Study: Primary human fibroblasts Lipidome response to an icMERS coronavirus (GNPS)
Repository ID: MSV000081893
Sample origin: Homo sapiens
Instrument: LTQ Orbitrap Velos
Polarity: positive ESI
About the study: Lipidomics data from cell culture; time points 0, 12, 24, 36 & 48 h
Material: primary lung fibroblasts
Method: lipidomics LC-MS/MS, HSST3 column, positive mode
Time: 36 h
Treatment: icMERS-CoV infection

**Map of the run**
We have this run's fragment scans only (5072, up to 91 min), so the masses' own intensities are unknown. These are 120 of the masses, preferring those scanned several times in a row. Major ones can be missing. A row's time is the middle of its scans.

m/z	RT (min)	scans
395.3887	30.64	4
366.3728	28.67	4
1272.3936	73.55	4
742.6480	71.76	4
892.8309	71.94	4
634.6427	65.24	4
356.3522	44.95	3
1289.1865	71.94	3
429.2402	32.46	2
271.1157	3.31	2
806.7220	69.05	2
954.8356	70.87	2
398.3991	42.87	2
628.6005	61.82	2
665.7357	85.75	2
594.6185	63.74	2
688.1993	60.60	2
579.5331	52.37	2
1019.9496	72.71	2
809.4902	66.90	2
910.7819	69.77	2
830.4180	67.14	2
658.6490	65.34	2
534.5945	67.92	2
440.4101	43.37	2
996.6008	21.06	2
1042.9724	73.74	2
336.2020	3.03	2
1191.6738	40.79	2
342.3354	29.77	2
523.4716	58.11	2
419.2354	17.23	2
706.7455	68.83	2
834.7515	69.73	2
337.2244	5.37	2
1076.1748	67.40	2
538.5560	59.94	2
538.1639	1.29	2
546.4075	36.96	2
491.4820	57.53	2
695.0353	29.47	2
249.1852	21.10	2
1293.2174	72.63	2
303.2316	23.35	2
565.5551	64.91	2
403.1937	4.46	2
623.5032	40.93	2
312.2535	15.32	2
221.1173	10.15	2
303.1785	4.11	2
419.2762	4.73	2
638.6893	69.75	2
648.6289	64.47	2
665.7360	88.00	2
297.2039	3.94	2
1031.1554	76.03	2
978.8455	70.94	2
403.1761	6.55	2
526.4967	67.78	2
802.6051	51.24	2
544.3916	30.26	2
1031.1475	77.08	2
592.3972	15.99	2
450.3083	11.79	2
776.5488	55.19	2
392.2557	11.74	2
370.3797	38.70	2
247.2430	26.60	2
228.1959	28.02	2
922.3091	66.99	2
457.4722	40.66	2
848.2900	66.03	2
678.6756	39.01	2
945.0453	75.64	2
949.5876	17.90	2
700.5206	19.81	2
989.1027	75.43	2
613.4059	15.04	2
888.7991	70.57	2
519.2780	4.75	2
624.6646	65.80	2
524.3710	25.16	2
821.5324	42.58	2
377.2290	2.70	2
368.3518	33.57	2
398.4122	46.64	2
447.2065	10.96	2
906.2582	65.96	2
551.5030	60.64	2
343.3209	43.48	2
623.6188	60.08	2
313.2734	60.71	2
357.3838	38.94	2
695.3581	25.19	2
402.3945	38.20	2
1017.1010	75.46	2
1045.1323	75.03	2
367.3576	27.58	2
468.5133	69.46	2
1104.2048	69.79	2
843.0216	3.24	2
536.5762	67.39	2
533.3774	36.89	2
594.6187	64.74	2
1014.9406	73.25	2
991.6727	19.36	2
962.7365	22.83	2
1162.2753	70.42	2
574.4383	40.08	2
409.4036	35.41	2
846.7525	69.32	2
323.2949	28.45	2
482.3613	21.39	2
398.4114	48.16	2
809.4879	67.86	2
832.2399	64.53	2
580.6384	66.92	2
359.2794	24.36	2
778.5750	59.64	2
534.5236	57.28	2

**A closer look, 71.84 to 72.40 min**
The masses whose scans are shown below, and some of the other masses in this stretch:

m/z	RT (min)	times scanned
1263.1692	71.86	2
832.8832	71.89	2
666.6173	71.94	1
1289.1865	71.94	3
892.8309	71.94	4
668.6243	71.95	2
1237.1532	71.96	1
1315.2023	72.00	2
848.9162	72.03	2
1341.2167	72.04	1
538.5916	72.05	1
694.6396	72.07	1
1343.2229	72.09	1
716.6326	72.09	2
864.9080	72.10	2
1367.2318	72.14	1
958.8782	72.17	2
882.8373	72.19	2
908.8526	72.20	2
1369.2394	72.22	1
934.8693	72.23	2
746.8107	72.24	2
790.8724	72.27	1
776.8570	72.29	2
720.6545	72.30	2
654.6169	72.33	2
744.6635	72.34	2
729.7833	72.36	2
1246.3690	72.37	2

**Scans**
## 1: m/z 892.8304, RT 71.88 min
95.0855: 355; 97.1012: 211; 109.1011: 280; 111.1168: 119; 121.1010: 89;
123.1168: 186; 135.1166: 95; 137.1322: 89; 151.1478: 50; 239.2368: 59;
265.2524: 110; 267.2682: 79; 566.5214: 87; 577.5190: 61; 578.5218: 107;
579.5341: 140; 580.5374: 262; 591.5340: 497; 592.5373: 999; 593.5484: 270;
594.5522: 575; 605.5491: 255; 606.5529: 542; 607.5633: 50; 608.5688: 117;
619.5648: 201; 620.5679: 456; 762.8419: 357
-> Peaks explained: 762.8419 C52H108NO+, 605.5491 C39H73O4+, 593.5484 C38H73O4+, 591.5340 C38H71O4+, 109.1011 C8H13+, 95.0855 C7H11+. The ion is C56H110NO6+.

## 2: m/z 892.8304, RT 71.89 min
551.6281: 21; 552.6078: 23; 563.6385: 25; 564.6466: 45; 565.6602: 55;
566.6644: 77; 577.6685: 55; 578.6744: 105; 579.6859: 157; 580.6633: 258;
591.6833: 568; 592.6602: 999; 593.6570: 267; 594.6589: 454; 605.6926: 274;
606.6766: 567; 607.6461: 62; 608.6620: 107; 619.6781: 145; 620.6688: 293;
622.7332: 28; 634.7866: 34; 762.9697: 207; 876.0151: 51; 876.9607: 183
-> Ion formula probably C56H110NO6+.

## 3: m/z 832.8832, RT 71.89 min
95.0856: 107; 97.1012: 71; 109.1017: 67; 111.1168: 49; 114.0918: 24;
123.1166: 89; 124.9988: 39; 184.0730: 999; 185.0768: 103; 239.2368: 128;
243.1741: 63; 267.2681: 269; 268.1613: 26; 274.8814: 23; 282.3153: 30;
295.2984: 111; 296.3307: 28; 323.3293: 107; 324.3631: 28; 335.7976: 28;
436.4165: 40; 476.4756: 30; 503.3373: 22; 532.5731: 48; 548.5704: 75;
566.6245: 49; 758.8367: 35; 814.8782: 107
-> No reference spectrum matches. No confident formula. Fragments with one fitting formula: 123.1166 C9H15+, 109.1017 C8H13+, 97.1012 C7H13+, 95.0856 C7H11+.

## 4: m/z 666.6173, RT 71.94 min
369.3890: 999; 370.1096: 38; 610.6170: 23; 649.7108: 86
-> The ion is C45H80NO2+. This scan alone may not settle the call. Some main peaks are unassigned, so the spectrum may be mixed.

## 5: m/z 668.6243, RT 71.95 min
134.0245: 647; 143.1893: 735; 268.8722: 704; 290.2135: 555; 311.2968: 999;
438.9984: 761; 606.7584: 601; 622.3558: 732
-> Ion formula probably C45H80NO2+. What was isolated is the M+2 isotope of that ion.

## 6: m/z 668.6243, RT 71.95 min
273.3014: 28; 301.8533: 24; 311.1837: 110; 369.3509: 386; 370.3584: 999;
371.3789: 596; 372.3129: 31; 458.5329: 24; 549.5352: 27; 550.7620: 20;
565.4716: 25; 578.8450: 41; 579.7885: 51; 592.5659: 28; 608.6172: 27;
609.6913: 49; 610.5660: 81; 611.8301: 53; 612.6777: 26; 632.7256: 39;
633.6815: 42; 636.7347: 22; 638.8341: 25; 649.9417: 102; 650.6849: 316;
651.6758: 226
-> A weak lead: CE 18:2, C45H76O2, [M+NH4]+. What was isolated is the M+2 isotope of that ion. Confidence 0.64.

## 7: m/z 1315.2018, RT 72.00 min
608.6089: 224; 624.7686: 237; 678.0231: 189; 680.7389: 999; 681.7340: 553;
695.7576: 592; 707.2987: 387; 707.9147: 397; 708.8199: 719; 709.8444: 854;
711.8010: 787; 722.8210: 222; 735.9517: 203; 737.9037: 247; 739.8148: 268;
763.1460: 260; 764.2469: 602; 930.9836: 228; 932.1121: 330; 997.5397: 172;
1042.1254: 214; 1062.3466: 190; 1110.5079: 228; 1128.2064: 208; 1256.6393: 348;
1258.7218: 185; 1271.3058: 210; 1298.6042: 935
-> Ion formula probably C90H156NO4+. Another ion of the same compound would help confirm this. Some main peaks are unassigned, so the spectrum may be mixed.

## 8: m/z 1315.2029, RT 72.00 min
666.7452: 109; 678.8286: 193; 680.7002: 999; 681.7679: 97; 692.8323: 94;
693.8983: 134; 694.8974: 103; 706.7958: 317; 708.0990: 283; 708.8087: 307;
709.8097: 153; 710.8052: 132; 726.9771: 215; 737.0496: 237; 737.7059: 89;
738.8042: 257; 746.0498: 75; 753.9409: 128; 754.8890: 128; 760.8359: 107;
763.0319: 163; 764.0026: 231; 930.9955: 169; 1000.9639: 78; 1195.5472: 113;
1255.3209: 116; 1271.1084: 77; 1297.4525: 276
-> Ion formula probably C90H156NO4+. Another ion of the same compound would help confirm this. Some main peaks are unassigned, so the spectrum may be mixed.

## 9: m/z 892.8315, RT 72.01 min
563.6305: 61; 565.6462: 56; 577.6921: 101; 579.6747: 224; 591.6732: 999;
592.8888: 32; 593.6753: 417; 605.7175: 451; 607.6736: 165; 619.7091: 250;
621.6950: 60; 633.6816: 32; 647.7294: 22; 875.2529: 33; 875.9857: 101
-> Ion formula probably C56H110NO6+.

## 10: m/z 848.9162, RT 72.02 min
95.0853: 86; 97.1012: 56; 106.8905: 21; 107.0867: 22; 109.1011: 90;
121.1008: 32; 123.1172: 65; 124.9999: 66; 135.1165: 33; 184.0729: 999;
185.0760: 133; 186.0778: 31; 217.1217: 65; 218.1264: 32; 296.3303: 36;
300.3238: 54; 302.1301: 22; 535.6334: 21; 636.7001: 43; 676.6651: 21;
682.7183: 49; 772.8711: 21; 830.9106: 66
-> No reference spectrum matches. No confident formula. Fragments with one fitting formula: 123.1172 C9H15+, 109.1011 C8H13+, 97.1012 C7H13+, 95.0853 C7H11+.

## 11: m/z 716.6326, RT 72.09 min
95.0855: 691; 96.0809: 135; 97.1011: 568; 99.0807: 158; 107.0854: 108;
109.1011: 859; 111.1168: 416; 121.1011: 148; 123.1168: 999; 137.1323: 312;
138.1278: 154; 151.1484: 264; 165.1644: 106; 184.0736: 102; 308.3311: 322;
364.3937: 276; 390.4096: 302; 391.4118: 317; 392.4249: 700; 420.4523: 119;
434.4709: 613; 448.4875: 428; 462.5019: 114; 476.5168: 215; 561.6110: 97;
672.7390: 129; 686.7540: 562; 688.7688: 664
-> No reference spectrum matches. Candidate ion formulas, none certain: C49H82NO2+ 0.41. Fragments with one fitting formula: 123.1168 C9H15+, 111.1168 C8H15+, 109.1011 C8H13+, 97.1011 C7H13+, 95.0855 C7H11+.

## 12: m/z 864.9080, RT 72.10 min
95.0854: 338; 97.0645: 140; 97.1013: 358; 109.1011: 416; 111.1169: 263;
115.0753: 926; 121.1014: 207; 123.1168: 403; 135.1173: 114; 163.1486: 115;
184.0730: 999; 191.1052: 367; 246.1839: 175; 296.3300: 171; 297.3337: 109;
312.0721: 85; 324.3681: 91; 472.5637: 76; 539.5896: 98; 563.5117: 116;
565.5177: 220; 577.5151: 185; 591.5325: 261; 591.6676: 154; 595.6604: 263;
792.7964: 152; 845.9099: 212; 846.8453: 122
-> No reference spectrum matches. No confident formula. Fragments with one fitting formula: 123.1168 C9H15+, 111.1169 C8H15+, 109.1011 C8H13+, 97.1013 C7H13+, 95.0854 C7H11+.

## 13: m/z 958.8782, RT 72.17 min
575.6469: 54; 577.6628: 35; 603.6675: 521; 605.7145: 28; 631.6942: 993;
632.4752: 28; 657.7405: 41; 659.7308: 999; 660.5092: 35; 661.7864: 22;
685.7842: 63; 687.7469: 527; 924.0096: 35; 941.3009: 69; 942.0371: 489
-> Ion formula probably C61H116NO6+. This scan alone may not settle the call.

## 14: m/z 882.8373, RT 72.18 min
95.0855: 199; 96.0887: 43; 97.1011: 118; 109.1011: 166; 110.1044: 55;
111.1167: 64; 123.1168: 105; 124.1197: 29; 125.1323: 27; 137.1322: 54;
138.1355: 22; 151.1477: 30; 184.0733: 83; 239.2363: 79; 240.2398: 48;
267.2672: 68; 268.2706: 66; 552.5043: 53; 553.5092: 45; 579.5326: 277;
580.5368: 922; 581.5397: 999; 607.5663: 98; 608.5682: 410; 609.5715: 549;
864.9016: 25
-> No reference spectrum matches. No confident formula. Fragments with one fitting formula: 123.1168 C9H15+, 111.1167 C8H15+, 109.1011 C8H13+, 97.1011 C7H13+, 95.0855 C7H11+.

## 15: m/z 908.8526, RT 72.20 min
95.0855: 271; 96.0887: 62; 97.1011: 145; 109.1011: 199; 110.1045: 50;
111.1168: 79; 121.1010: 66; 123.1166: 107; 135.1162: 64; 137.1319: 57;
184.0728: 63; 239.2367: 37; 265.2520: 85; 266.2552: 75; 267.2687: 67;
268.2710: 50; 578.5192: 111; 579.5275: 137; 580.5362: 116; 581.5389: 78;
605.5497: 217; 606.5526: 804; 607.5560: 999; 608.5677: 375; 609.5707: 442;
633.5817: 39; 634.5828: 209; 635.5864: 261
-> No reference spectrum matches. No confident formula. Fragments with one fitting formula: 123.1166 C9H15+, 111.1168 C8H15+, 109.1011 C8H13+, 97.1011 C7H13+, 95.0855 C7H11+.

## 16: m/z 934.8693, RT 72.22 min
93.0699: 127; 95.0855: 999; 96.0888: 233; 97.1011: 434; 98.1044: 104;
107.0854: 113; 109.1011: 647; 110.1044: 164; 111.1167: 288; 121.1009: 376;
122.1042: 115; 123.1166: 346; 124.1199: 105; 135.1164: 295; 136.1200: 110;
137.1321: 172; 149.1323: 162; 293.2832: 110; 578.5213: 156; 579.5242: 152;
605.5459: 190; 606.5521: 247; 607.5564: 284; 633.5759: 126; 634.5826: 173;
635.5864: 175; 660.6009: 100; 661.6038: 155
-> Ion formula probably C59H114NO6+. What was isolated is the M+2 isotope of that ion. Confidence 0.71.

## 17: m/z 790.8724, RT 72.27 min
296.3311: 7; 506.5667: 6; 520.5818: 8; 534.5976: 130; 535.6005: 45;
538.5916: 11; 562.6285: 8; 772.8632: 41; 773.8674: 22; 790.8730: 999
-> Fragments: 772.8632 C54H110N+, 534.5976 C37H76N+. Tentatively N,N-dioctadecyloctadecan-1-amine oxide, CCCCCCCCCCCCCCCCCC[N+]([O-])(CCCCCCCCCCCCCCCCCC)CCCCCCCCCCCCCCCCCC or a related isomer (C54H111NO, [M+H]+). Confidence 0.60.

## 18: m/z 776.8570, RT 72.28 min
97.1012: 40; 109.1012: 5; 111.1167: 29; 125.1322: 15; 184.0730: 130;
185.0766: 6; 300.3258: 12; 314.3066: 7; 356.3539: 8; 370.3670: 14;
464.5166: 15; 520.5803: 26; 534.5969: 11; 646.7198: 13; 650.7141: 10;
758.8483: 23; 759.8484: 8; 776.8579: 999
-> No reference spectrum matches. No confident formula. Losses from the precursor: H2O to 758.8483. Fragments with one fitting formula: 125.1322 C9H17+, 111.1167 C8H15+, 97.1012 C7H13+.

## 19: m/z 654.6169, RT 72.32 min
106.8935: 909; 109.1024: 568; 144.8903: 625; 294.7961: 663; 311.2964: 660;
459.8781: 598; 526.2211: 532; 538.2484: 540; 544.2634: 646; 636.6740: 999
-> Ion formula probably C44H80NO2+. This scan alone may not settle the call.

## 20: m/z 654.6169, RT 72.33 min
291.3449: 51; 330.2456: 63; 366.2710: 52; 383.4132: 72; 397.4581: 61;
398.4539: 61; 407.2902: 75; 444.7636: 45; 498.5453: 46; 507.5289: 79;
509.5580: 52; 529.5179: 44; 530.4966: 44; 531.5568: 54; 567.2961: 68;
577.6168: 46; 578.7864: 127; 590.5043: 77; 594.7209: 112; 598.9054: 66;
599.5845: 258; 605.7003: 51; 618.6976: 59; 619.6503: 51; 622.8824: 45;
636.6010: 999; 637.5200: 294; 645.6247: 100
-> Ion formula probably C44H80NO2+.

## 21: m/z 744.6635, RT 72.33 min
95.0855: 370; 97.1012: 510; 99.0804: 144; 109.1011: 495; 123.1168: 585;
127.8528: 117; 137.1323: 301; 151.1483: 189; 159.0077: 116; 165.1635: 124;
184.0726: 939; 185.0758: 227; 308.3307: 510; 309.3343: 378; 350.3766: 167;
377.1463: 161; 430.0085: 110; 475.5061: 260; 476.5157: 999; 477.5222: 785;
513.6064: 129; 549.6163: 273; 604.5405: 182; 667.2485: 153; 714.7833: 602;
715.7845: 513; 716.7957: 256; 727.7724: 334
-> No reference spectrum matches. No confident formula. Fragments with one fitting formula: 137.1323 C10H17+, 123.1168 C9H15+, 109.1011 C8H13+, 97.1012 C7H13+, 95.0855 C7H11+.

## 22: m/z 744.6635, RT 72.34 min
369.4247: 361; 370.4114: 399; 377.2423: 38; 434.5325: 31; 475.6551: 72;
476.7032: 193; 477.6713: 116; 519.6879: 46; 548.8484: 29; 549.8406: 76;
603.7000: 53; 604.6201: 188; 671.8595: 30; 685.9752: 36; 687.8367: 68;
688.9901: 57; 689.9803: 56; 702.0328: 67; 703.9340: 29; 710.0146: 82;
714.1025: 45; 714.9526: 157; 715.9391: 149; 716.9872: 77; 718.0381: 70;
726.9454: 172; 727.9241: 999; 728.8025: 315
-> Ion formula probably C51H86NO2+. This scan alone may not settle the call.

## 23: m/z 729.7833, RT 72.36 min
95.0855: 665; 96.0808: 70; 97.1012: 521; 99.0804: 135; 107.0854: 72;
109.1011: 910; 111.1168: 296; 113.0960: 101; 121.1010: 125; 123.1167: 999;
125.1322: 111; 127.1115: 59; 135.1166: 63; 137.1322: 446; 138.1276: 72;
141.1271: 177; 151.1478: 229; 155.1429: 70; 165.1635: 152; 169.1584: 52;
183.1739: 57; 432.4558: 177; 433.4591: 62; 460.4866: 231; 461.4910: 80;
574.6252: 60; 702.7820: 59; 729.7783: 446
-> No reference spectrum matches. Candidate ion formulas, none certain: C51H101O+ 0.60. The first would be C51H100O as [M+H]+. Under C51H101O+: assigned product ions: 123.1167 C9H15+, 109.1011 C8H13+, 95.0855 C7H11+.

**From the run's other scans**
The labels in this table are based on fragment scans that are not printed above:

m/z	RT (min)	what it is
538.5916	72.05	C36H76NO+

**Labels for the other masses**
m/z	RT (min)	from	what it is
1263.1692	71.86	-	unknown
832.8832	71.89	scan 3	unknown
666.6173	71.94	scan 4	probably C45H80NO2+ (the spectrum may be mixed)
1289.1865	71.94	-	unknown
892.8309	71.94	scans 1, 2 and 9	probably C56H110NO6+
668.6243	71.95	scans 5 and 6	perhaps an isotope peak of C45H80NO2+
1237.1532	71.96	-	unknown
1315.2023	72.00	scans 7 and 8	tentatively C90H156NO4+ (the spectrum may be mixed)
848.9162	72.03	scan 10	unknown
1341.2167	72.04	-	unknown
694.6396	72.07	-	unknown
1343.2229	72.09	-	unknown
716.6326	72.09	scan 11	unknown
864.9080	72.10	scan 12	unknown
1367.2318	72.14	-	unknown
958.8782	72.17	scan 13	tentatively C61H116NO6+
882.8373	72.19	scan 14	unknown
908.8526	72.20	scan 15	unknown
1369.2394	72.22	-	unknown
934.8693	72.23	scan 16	perhaps an isotope peak of C59H114NO6+
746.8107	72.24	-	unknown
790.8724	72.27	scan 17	tentatively N,N-dioctadecyloctadecan-1-amine oxide or an isomer, C54H111NO [M+H]+, usually a lab contaminant
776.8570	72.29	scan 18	unknown
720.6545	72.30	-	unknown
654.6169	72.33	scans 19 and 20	tentatively C44H80NO2+
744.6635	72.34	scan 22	tentatively C51H86NO2+
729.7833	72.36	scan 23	unknown
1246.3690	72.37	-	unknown